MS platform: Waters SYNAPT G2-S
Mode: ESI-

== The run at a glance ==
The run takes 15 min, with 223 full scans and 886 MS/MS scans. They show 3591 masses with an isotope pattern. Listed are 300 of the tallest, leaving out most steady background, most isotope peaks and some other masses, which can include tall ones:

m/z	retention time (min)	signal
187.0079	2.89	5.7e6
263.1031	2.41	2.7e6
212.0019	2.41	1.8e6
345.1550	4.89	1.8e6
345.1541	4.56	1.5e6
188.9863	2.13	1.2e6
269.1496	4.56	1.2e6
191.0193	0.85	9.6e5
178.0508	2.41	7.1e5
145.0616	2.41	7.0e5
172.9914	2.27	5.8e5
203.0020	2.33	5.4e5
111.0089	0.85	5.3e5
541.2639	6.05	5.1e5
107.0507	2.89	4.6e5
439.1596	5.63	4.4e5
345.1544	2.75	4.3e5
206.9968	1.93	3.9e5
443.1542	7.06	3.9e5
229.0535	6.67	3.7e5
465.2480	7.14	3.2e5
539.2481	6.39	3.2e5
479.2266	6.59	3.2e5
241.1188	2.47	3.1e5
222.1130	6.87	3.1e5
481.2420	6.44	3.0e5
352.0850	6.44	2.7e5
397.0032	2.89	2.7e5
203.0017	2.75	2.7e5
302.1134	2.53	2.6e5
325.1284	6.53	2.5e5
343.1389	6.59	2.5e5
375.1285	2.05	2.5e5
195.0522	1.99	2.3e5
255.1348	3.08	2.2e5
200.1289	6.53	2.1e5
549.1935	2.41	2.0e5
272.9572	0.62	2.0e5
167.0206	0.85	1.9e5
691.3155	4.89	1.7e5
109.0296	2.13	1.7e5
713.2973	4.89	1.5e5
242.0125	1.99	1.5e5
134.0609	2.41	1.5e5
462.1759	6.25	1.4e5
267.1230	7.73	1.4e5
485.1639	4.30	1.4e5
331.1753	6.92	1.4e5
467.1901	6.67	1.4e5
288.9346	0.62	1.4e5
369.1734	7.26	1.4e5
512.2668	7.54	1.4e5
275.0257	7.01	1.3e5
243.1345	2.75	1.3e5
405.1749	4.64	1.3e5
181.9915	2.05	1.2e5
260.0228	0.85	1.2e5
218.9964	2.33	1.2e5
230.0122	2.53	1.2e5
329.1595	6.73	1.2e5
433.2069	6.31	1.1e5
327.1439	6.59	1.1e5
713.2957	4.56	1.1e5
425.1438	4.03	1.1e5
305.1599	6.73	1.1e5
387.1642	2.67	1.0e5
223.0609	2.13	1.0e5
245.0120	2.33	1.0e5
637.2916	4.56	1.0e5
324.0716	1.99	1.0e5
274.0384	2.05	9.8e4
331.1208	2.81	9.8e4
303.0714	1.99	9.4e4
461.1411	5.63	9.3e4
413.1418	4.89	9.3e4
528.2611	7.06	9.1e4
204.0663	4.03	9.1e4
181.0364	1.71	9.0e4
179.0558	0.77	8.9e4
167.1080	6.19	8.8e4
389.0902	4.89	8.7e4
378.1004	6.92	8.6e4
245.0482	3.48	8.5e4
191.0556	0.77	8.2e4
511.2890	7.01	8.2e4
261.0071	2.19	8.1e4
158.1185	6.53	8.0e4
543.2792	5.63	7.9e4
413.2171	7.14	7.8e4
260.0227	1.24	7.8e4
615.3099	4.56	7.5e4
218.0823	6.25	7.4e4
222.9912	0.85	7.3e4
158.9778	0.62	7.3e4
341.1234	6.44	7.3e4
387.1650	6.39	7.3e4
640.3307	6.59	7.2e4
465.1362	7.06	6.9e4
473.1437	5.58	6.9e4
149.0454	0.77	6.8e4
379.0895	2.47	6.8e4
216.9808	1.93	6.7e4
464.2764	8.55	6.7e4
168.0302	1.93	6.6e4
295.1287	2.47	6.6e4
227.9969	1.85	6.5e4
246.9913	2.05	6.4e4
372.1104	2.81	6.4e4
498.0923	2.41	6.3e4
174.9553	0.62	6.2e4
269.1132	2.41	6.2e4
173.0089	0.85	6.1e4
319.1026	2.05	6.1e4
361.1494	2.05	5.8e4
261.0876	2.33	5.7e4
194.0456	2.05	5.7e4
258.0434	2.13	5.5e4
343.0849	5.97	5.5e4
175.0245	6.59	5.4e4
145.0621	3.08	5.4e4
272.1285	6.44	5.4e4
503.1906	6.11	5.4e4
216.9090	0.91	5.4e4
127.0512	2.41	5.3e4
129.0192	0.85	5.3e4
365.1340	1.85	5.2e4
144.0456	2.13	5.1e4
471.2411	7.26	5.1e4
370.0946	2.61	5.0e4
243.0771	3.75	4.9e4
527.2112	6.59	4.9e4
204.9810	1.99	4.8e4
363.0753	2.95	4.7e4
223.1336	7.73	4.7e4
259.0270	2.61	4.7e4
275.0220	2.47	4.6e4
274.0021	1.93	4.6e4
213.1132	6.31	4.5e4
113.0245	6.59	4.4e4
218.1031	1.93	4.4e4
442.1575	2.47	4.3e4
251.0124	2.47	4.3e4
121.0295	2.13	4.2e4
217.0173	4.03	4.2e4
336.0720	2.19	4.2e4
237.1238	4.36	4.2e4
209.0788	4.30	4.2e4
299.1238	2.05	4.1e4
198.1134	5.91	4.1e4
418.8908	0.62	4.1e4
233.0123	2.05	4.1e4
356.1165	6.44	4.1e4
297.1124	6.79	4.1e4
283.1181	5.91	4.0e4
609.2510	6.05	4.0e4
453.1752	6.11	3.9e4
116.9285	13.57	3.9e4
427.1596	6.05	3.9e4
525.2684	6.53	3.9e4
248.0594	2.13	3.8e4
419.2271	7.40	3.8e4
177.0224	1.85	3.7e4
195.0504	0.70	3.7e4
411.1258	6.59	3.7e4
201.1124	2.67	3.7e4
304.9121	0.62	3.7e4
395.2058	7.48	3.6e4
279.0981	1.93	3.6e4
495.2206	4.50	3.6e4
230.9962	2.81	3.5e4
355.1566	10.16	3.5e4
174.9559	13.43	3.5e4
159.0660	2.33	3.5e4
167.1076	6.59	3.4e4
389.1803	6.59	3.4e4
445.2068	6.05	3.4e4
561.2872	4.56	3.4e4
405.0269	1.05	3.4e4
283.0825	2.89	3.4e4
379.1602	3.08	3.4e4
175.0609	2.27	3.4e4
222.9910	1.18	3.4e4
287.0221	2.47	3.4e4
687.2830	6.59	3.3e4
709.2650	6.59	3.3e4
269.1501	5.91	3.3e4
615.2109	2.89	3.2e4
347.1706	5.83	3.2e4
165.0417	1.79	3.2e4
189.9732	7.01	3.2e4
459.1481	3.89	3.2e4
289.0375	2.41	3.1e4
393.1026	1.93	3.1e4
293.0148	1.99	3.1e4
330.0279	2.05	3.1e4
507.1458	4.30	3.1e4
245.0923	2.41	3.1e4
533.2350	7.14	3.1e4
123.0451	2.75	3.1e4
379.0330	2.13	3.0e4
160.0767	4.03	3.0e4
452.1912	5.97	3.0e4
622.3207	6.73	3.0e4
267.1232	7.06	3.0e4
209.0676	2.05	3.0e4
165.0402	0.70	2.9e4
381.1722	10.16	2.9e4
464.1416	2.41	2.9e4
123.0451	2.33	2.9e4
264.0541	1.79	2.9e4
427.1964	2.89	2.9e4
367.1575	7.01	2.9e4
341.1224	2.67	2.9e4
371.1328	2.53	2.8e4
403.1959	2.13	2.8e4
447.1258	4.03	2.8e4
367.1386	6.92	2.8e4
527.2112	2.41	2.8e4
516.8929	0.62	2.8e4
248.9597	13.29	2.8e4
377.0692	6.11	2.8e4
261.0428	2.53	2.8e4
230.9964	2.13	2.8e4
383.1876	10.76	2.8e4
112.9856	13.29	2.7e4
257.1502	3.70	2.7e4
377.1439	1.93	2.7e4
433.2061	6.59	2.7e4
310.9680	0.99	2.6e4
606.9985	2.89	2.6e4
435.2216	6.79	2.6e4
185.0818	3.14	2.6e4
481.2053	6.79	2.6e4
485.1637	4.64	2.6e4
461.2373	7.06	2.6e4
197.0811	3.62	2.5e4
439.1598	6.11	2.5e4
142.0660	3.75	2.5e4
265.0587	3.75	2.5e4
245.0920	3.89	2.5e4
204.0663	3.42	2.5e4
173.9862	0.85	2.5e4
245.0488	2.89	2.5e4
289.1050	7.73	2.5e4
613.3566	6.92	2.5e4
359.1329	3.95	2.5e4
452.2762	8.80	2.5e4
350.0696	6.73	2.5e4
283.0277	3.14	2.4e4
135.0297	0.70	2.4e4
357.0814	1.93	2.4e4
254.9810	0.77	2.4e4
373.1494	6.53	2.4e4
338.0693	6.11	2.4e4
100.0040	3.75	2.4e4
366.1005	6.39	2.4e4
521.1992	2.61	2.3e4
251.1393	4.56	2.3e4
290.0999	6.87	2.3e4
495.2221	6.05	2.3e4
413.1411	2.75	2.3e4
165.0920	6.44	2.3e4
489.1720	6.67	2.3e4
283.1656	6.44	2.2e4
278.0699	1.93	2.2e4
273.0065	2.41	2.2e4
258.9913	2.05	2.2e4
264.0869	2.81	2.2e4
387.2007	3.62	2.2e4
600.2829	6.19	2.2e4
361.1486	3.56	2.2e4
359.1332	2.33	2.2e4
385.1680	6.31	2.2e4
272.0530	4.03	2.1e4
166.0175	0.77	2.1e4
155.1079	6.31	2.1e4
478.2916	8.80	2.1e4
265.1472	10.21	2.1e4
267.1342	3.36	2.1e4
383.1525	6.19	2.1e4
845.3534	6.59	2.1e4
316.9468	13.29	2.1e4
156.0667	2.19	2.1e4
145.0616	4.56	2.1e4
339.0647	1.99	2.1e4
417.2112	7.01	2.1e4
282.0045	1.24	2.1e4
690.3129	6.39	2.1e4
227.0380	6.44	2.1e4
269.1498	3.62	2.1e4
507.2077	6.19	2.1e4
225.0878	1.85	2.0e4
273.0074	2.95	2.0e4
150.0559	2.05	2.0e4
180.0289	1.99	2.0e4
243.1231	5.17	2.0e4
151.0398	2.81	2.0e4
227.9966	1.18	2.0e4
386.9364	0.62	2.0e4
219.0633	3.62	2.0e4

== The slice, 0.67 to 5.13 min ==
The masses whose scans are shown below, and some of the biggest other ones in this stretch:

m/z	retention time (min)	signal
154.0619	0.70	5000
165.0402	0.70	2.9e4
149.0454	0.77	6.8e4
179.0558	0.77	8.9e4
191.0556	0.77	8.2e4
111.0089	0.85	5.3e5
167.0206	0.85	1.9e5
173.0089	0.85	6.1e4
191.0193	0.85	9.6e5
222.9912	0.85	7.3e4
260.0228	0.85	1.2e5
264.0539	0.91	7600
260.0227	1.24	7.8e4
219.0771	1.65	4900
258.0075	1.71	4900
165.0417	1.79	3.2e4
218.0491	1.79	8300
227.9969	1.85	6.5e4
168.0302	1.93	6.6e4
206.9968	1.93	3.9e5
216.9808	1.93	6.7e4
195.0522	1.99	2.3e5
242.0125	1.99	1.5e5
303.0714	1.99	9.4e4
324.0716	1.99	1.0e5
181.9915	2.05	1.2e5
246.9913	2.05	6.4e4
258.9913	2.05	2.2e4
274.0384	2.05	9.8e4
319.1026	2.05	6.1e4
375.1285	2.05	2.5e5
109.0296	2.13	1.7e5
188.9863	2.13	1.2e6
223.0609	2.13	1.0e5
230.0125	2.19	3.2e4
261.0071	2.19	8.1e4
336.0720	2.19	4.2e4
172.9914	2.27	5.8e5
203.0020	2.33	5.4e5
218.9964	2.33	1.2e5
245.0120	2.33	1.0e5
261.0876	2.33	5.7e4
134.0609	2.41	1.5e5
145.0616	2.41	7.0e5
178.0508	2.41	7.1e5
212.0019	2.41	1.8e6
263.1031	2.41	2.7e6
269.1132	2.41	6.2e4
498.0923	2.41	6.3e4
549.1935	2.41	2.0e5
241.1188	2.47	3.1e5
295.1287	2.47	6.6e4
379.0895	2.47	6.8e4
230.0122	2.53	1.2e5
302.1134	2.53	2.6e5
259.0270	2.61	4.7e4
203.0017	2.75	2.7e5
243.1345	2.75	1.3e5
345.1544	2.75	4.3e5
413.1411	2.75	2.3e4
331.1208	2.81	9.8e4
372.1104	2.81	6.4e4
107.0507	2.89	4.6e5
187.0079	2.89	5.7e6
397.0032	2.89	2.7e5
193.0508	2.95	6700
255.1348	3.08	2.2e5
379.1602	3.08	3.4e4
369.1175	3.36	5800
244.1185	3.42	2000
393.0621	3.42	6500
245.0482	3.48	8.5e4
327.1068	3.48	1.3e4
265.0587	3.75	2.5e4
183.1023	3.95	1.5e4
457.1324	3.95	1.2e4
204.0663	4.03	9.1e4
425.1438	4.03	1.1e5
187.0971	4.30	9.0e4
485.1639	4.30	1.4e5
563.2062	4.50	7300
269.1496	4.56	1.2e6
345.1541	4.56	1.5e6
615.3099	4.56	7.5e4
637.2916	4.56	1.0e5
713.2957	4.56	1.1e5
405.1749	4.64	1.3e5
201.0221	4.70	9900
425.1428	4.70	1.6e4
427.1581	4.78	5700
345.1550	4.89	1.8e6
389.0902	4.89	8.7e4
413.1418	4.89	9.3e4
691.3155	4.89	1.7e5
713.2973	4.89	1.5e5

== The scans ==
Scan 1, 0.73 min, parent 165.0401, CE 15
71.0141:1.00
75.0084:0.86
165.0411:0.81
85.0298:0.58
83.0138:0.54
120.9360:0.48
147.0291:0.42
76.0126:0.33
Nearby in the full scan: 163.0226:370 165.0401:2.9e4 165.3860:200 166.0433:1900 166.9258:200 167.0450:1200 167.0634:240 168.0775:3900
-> Likely formula C5H10O6 ([M-H]-, ion C5H9O6-).
Ranked candidates for C5H10O6 [M-H]-:
  Xylonic acid, O=C(O)C(O)C(O)C(O)CO (0.39)
  Apionic acid, O=C(O)C(O)C(O)(CO)CO (0.07)
  2-hydroperoxy-5-(hydroxymethyl)oxolane-3,4-diol, OCC1OC(OO)C(O)C1O (0.07)
  2-(hydroxymethyl)oxolane-2,3,4,5-tetrol, OCC1(O)OC(O)C(O)C1O (0.04)
  2,3,5,5-tetrahydroxypentanoic acid, O=C(O)C(O)C(O)CC(O)O (0.03)
  none of these (0.40)
Assigned peaks:
  71.0141 C3H3O2-
  75.0084 C2H3O3-
  83.0138 C4H3O2-
  85.0298 C4H5O2-
  147.0291 C5H7O5-
  165.0411 C5H9O6- (precursor)

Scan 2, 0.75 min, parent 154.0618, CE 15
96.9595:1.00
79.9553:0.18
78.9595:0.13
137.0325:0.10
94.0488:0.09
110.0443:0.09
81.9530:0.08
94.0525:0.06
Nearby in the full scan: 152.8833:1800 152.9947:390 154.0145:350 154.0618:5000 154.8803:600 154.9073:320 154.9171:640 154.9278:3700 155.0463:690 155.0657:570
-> Ion formula C6H8N3O2-; adduct and structure open. A better scan would help confirm this. Much of the strong signal is not assigned to this ion. The spectrum may be mixed.

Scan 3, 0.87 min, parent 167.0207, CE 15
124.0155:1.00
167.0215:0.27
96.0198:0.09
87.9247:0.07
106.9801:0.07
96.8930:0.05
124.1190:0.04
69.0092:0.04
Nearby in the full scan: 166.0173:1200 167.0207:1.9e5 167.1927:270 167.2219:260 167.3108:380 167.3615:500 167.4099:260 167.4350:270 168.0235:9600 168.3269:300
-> Ion formula C5H3N4O3-; adduct and structure open.
Assigned peaks:
  69.0092 C2HN2O-
  96.0198 C3H2N3O-
  124.0155 C4H2N3O2-
  167.0215 C5H3N4O3- (precursor)

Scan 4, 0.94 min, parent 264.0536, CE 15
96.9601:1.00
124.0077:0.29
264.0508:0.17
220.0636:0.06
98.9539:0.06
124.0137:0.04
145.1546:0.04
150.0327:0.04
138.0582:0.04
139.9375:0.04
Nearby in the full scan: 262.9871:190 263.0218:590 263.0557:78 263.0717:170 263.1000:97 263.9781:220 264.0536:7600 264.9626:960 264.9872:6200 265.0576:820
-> Ranked ion formulas (unconfirmed): C9H14NO6S-, score 0.40.

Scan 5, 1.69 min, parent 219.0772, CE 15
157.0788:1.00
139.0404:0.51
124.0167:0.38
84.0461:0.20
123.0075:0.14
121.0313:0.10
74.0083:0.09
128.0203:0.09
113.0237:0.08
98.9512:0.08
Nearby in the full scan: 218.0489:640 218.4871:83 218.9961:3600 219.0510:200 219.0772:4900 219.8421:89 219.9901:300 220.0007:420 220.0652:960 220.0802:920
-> Likely formula C11H12N2O3 ([M-H]-, ion C11H11N2O3-). A better scan would help confirm this. The spectrum may be mixed.
Ranked candidates for C11H12N2O3 [M-H]-:
  O=C(O)C1CC2(O)c3ccccc3NC2N1 (0.27)
  Oxindolylalanine, NC(CC1C(=O)Nc2ccccc21)C(=O)O (0.18)
  O=C(O)C1CC2c3ccccc3NOC2N1 (0.06)
  none of these (0.49)
Assigned peaks:
  84.0461 C4H6NO-
  113.0237 C5H5O3-
  139.0404 C7H7O3-

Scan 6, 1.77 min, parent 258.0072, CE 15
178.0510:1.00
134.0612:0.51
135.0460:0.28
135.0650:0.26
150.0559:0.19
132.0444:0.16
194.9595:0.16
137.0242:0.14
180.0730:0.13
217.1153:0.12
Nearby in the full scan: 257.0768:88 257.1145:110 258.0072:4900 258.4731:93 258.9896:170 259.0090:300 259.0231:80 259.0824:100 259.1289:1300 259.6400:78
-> Best ion formula, uncertain: C9H8NO6S-.
Assigned peaks:
  132.0444 C8H6NO-
  134.0612 C8H8NO-
  135.0460 C8H7O2-
  137.0242 C7H5O3-
  150.0559 C8H8NO2-
  178.0510 C9H8NO3-

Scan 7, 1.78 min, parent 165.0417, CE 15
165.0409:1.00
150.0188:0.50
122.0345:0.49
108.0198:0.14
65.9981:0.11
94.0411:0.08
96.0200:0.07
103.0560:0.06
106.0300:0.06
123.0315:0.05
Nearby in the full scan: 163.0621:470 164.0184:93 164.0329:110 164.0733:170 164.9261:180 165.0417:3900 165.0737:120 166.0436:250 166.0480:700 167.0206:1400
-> Likely formula C6H6N4O2 ([M-H]-, ion C6H5N4O2-).
Ranked candidates for C6H6N4O2 [M-H]-:
  3-Methylxanthine, Cn1c(=O)[nH]c(=O)c2[nH]cnc21 (0.39)
  7-methylxanthine, Cn1cnc2nc(O)nc(O)c21 (0.06)
  4-methyl-1H-pyrazolo[4,5-d]pyrimidine-5,7-dione, Cn1c(=O)[nH]c(=O)c2[nH]ncc21 (0.06)
  3-methyl-7,9-dihydropurine-6,8-dione, Cn1cnc(=O)c2[nH]c(=O)[nH]c21 (0.05)
  none of these (0.44)
Assigned peaks:
  65.9981 C3NO-
  94.0411 C4H4N3-
  96.0200 C3H2N3O-
  108.0198 C4H2N3O-
  123.0315 C4H3N4O-
  165.0409 C6H5N4O2- (precursor)

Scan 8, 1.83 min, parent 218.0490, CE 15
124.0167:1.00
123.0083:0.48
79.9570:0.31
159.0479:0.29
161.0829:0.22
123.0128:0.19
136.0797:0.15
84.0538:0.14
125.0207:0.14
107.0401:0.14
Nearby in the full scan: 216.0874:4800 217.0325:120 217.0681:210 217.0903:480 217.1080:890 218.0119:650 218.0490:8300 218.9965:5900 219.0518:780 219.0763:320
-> Ranked ion formulas (unconfirmed): C8H12NO4S-, score 0.81. If right, neutral C8H13NO4S, [M-H]-. Assuming C8H12NO4S-: fragments: 159.0479 C7H11O2S-, 123.0128 C3H7O3S-.

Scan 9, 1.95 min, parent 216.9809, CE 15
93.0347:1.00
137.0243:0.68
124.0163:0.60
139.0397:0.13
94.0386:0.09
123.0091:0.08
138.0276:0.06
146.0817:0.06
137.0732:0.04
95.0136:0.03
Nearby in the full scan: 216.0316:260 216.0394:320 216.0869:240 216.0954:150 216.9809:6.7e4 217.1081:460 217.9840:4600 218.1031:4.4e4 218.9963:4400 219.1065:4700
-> Likely formula C7H6O6S ([M-H]-, ion C7H5O6S-). Class: Organic sulfuric acids and derivatives.
Assigned peaks:
  93.0347 C6H5O-
  137.0243 C7H5O3-

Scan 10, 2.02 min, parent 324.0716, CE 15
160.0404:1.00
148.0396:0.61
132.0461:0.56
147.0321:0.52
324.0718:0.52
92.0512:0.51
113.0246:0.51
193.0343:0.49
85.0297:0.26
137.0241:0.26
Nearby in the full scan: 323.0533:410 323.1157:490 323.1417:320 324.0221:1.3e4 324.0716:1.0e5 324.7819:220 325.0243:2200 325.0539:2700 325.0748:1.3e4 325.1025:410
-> Likely formula C14H15NO8 ([M-H]-, ion C14H14NO8-).
Assigned peaks:
  85.0297 C4H5O2-
  92.0512 C6H6N-
  113.0246 C5H5O3-
  132.0461 C8H6NO-
  137.0241 C7H5O3-
  148.0396 C8H6NO2-
  160.0404 C9H6NO2-
  193.0343 C6H9O7-
  324.0718 C14H14NO8- (precursor)

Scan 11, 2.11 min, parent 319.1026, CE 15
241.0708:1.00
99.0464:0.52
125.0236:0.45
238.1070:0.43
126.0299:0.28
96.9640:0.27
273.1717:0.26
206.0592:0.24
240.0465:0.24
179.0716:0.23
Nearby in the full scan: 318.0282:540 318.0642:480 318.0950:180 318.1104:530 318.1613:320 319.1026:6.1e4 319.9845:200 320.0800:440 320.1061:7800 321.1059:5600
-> Best ion formula, uncertain: C13H19O9-. A better scan would help confirm this.

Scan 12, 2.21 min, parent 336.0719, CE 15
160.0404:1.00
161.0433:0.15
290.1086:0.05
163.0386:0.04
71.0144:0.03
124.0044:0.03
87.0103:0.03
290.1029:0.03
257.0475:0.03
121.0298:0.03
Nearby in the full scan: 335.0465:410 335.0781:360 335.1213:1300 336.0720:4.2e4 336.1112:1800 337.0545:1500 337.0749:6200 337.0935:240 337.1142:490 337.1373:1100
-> Best ion formula, uncertain: C15H14NO8-.
Assigned peaks:
  160.0404 C9H6NO2-

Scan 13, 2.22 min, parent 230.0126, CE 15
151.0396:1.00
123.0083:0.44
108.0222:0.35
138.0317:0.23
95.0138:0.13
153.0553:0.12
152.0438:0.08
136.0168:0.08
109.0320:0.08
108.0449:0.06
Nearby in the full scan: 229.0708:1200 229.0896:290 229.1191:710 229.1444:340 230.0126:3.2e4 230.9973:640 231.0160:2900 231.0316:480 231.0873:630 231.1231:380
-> Likely formula C8H9NO5S ([M-H]-, ion C8H8NO5S-).
Assigned peaks:
  95.0138 C5H3O2-
  108.0449 C6H6NO-
  151.0396 C8H7O3-

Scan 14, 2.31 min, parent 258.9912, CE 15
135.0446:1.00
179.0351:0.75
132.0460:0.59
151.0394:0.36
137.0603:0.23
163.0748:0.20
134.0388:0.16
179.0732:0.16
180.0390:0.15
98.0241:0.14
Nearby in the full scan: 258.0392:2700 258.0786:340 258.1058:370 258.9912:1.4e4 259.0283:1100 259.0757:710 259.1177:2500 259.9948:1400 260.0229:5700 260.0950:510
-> Ion formula C9H7O7S-; adduct and structure open.
Assigned peaks:
  135.0446 C8H7O2-
  151.0394 C8H7O3-
  179.0351 C9H7O4-

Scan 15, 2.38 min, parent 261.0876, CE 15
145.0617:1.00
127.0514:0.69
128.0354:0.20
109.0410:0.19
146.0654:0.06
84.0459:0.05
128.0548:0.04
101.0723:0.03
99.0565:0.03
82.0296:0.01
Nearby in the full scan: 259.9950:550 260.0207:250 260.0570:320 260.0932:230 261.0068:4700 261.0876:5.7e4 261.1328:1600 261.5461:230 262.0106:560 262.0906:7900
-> Ranked ion formulas (unconfirmed): C13H13N2O4-, score 0.87. If right, neutral C13H14N2O4, [M-H]-. Assuming C13H13N2O4-: fragments: 145.0617 C5H9N2O3-, 128.0354 C5H6NO3-, 127.0514 C5H7N2O2-, 109.0410 C5H5N2O-, 84.0459 C4H6NO-.

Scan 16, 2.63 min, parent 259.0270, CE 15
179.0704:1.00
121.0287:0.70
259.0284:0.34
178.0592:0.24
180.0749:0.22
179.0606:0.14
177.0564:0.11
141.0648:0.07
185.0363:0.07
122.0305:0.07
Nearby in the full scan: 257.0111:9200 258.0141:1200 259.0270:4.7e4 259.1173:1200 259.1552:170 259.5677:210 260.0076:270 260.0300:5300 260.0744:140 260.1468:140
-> Likely formula C10H12O6S ([M-H]-, ion C10H11O6S-).
Ranked candidates for C10H12O6S [M-H]-:
  CC(=O)CCc1ccc(OS(=O)(=O)O)c(O)c1 (in silico) (0.06)
  CC(=O)CCc1ccc(O)c(OS(=O)(=O)O)c1 (in silico) (0.05)
  none of these (0.89)
Assigned peaks:
  121.0287 C7H5O2-
  177.0564 C10H9O3-
  179.0704 C10H11O3-
  259.0284 C10H11O6S- (precursor)

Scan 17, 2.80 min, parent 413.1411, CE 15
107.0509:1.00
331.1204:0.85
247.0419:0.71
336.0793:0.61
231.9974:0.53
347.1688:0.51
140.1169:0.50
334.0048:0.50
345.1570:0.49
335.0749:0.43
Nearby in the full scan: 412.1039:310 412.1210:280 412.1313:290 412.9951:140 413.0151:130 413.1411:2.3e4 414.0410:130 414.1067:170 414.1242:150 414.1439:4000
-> No confident match or formula.

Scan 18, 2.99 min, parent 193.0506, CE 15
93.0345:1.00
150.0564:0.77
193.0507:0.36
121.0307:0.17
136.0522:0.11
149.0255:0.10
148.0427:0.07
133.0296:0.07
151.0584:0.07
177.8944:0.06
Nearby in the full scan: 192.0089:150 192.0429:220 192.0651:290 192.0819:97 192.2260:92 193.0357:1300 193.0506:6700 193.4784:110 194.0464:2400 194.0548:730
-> Ion formula C10H9O4-; adduct and structure open.
Assigned peaks:
  93.0345 C6H5O-
  121.0307 C7H5O2-
  133.0296 C8H5O2-
  149.0255 C8H5O3-
  193.0507 C10H9O4- (precursor)

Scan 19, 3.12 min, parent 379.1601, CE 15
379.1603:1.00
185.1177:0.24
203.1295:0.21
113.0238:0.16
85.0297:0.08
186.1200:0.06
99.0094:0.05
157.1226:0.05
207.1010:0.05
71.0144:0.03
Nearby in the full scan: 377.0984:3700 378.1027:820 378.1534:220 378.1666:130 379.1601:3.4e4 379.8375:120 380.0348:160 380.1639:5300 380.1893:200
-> Likely formula C16H28O10 ([M-H]-, ion C16H27O10-).
Assigned peaks:
  71.0144 C3H3O2-
  85.0297 C4H5O2-
  99.0094 C4H3O3-
  113.0238 C5H5O3-
  157.1226 C9H17O2-
  185.1177 C10H17O3-
  203.1295 C10H19O4-
  379.1603 C16H27O10- (precursor)

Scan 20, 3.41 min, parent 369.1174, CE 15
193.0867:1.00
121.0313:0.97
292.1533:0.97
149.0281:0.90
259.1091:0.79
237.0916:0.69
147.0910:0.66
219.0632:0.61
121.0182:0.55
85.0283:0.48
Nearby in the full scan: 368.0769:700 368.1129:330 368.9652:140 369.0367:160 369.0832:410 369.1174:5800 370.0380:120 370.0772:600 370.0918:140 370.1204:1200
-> Losses from the precursor: C6H8O6 to 193.0867.

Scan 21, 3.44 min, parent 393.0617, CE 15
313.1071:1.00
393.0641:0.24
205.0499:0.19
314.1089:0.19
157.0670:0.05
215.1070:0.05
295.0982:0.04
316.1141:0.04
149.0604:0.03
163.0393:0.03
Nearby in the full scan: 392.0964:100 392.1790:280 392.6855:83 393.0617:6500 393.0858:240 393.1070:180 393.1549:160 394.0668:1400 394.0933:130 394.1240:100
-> Losses from the precursor: SO3 to 313.1071.

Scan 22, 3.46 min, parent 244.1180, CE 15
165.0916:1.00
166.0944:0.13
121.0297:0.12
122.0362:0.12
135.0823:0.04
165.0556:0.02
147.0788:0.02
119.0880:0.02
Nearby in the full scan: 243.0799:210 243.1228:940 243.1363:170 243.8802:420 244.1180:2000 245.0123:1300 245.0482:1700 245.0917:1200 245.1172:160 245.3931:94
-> Ranked ion formulas (unconfirmed): C11H18NO5-, score 0.77. If right, neutral C11H19NO5, [M-H]-. Assuming C11H18NO5-: fragments: 165.0916 C10H13O2-, 135.0823 C9H11O-, 121.0297 C7H5O2-.

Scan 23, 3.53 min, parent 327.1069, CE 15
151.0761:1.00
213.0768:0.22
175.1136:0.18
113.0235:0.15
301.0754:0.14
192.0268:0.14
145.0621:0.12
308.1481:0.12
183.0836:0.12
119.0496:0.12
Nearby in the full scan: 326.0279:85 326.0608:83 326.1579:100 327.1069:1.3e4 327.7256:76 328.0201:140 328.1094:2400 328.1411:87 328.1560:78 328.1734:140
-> Likely formula C15H20O8 ([M-H]-, ion C15H19O8-). A better scan would help confirm this.
Assigned peaks:
  113.0235 C5H5O3-
  119.0496 C8H7O-
  151.0761 C9H11O2-
  175.1136 C12H15O-
  213.0768 C10H13O5-

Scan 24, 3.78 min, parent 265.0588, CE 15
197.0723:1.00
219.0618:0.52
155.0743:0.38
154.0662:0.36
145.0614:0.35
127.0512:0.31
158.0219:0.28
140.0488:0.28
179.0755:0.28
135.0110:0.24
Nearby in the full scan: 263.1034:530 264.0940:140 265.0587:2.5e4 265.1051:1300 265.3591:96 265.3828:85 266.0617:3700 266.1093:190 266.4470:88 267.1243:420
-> Likely formula C13H12N2O3 ([M+Na-2H]-, ion C13H10N2NaO3-). Another ion of the same compound would help confirm this.
Assigned peaks:
  127.0512 C5H7N2O2-
  140.0488 C8H7NNa-
  154.0662 C11H8N-
  158.0219 C7H5NNaO2-
  197.0723 C12H9N2O-

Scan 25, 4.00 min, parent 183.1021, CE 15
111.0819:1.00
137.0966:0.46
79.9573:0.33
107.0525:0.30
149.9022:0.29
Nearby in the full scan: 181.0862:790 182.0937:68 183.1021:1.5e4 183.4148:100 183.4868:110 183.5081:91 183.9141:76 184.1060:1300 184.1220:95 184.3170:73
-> Ion formula C10H15O3-; adduct and structure open.
Assigned peaks:
  111.0819 C7H11O-
  137.0966 C9H13O-

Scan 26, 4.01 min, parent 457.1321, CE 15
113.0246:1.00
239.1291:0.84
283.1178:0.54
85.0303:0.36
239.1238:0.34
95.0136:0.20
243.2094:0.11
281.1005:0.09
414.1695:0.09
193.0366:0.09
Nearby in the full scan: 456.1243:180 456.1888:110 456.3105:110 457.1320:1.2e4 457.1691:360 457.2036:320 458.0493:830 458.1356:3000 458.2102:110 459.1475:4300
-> Small ions: 113.0246 C5H5O3-, 85.0303 C4H5O2-. Often a marker: 113.0246 (hexuronic acid or hexose fragment); isomers are possible.

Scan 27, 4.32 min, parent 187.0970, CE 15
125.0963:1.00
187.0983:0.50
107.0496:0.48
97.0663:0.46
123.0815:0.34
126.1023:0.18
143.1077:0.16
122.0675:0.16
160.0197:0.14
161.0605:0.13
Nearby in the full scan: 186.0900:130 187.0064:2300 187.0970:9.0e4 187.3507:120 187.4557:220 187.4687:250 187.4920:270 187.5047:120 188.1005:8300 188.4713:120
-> Likely formula C9H16O4 ([M-H]-, ion C9H15O4-).
Ranked candidates for C9H16O4 [M-H]-:
  Azelaic acid, O=C(O)CCCCCCCC(=O)O (0.44)
  none of these (0.56)
Assigned peaks:
  97.0663 C6H9O-
  107.0496 C7H7O-
  123.0815 C8H11O-
  125.0963 C8H13O-
  143.1077 C8H15O2-
  187.0983 C9H15O4- (precursor)

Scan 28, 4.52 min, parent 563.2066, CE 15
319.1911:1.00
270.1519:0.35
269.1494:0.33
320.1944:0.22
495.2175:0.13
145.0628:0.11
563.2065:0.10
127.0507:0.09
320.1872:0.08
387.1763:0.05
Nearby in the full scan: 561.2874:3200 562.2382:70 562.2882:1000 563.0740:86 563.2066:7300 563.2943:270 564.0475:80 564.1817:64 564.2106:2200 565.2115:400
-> Ranked ion formulas (unconfirmed): C27H35N2O9S-, score 0.09.

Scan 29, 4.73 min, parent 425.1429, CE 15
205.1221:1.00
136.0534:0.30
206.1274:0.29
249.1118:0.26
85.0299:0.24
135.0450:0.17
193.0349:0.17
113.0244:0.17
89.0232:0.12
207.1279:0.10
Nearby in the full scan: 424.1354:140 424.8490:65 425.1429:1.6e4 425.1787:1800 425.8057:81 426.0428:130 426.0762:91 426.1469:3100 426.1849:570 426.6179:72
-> Losses from the precursor: C6H8O6 to 249.1118. Small ions: 113.0244 C5H5O3-, 89.0232 C3H5O3-, 85.0299 C4H5O2-. Often a marker: 113.0244 (hexuronic acid or hexose fragment); isomers are possible. Ranked ion formulas (unconfirmed): C14H26N4O9P-, score 0.08.

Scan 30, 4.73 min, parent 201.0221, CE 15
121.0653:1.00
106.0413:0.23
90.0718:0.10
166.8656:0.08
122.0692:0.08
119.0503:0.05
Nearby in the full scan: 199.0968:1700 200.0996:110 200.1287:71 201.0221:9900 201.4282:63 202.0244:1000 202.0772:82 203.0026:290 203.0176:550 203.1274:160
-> Likely formula C8H10O4S ([M-H]-, ion C8H9O4S-). A better scan would help confirm this.
Ranked candidates for C8H10O4S [M-H]-:
  3-ethylphenyl sulfate, CCc1cccc(OS(=O)(=O)O)c1 (0.14)
  4-ethylphenyl hydrogen sulfate, CCc1ccc(OS(=O)(=O)O)cc1 (0.12)
  none of these (0.74)
Assigned peaks:
  119.0503 C8H7O-
  121.0653 C8H9O-

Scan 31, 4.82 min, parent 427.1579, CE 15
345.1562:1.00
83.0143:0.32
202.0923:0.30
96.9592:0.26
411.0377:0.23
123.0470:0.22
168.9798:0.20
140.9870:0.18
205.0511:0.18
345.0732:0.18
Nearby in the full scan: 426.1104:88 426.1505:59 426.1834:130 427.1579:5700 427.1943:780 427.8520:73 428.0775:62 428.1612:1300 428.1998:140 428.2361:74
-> Best ion formula, uncertain: C18H28NaO10-. Another ion of the same compound would help confirm this. Much of the strong signal is not assigned to this ion.

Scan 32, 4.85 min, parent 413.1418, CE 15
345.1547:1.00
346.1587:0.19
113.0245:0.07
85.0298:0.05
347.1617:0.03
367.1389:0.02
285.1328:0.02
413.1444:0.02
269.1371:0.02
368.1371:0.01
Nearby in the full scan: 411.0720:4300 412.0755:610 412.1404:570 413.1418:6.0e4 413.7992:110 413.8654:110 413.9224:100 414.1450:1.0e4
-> Likely formula C16H26O8 ([M-H+HCOONa]-, ion C17H26NaO10-). Another ion of the same compound would help confirm this.
Assigned peaks:
  85.0298 C4H5O2-
  113.0245 C5H5O3-
  413.1444 C17H26NaO10- (precursor)

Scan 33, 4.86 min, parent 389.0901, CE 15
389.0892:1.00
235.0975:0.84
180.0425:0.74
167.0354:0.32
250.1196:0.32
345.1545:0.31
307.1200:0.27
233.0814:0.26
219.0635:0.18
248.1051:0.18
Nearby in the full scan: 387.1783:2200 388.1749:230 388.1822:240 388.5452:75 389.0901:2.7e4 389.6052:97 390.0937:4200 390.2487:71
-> Likely formula C16H22O9S ([M-H]-, ion C16H21O9S-).
Ranked candidates for C16H22O9S [M-H]-:
  COc1c(O)c(C)c(CC=C(C)CCC(=O)O)c(OS(=O)(=O)O)c1OC (0.10)
  none of these (0.90)
Assigned peaks:
  167.0354 C8H7O4-
  233.0814 C13H13O4-
  235.0975 C13H15O4-
  307.1200 C16H19O6-
  389.0892 C16H21O9S- (precursor)

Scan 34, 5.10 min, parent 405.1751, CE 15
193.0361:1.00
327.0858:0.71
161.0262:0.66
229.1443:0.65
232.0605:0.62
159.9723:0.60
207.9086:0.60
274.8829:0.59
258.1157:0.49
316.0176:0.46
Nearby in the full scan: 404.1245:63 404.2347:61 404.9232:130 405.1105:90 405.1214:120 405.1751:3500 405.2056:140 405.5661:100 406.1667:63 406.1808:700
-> Best ion formula, uncertain: C18H29O10-. Much of the strong signal is not assigned to this ion.

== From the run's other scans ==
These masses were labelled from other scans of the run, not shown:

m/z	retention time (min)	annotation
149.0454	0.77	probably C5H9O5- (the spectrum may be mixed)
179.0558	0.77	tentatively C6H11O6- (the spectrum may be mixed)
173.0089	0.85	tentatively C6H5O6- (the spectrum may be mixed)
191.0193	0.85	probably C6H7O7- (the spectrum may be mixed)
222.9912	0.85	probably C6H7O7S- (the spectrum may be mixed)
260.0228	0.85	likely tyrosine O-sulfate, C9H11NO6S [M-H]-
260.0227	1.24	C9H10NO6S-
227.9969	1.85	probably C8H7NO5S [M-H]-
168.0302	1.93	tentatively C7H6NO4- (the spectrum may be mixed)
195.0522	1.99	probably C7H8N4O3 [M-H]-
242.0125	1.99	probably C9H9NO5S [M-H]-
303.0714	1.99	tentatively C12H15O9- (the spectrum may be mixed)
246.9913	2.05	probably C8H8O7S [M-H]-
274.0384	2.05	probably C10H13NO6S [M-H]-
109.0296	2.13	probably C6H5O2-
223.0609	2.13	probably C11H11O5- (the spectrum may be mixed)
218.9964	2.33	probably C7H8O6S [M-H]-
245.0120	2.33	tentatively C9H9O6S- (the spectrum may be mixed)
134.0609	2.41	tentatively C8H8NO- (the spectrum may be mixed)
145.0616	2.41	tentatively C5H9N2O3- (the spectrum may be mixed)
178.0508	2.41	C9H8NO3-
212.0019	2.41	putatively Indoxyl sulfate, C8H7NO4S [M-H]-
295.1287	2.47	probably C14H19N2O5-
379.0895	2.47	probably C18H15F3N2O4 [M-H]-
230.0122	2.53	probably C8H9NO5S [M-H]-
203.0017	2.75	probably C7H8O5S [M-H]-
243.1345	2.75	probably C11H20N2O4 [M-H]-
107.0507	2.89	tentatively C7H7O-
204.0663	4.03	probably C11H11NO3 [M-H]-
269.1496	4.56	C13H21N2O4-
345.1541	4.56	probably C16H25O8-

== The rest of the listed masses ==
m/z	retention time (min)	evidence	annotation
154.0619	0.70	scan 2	probably C6H8N3O2- (the spectrum may be mixed)
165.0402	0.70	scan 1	probably C5H10O6 [M-H]-
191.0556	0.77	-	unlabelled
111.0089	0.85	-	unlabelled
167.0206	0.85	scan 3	C5H3N4O3-
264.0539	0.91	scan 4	unlabelled
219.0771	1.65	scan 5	probably C11H12N2O3 [M-H]- (the spectrum may be mixed)
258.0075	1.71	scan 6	tentatively C9H8NO6S-
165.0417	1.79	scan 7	probably C6H6N4O2 [M-H]-
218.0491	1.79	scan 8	unlabelled
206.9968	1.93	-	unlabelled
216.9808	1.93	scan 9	probably C7H6O6S [M-H]-
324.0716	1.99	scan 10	probably C14H15NO8 [M-H]-
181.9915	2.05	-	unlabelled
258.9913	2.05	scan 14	C9H7O7S-
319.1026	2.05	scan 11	tentatively C13H19O9-
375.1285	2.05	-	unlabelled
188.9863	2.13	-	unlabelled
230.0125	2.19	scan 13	probably C8H9NO5S [M-H]-
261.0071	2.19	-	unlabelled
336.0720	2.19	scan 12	tentatively C15H14NO8-
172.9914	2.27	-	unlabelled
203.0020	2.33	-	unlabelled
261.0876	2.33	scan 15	unlabelled
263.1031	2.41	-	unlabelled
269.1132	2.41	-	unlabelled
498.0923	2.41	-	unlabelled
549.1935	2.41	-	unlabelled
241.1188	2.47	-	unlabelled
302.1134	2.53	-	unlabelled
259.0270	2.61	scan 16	probably C10H12O6S [M-H]-
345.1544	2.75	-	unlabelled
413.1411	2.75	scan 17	unlabelled
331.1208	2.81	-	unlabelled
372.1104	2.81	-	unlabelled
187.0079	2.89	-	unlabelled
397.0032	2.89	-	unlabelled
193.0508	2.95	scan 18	C10H9O4-
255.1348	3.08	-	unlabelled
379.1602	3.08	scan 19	probably C16H28O10 [M-H]-
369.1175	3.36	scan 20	unlabelled
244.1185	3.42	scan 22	unlabelled
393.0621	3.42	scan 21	unlabelled
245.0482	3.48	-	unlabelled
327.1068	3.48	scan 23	probably C15H20O8 [M-H]-
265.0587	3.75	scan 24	probably C13H12N2O3 [M+Na-2H]-
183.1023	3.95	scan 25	C10H15O3-
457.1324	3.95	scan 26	unlabelled
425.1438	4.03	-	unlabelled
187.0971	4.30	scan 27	probably C9H16O4 [M-H]-
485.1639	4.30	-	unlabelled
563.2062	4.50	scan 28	unlabelled
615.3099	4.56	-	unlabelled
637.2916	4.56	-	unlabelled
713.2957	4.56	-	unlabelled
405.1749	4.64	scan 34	tentatively C18H29O10- (the spectrum may be mixed)
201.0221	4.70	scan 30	probably C8H10O4S [M-H]-
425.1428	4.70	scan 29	unlabelled
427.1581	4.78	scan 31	tentatively C18H28NaO10- (the spectrum may be mixed)
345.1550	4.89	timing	probably [M-H]- of the molecule that gives 413.1418 (C16H26O8)
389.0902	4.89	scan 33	probably C16H22O9S [M-H]-
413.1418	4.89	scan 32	probably C16H26O8 [M-H+HCOONa]-
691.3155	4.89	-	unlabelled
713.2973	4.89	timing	probably [2M+Na-2H]- of the molecule that gives 413.1418 (C16H26O8)

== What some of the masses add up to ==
- At 4.89 min, 3 masses probably come from one molecule, C16H26O8: 413.1418 [M-H+HCOONa]-, 345.1550 [M-H]- and 713.2973 [2M+Na-2H]-.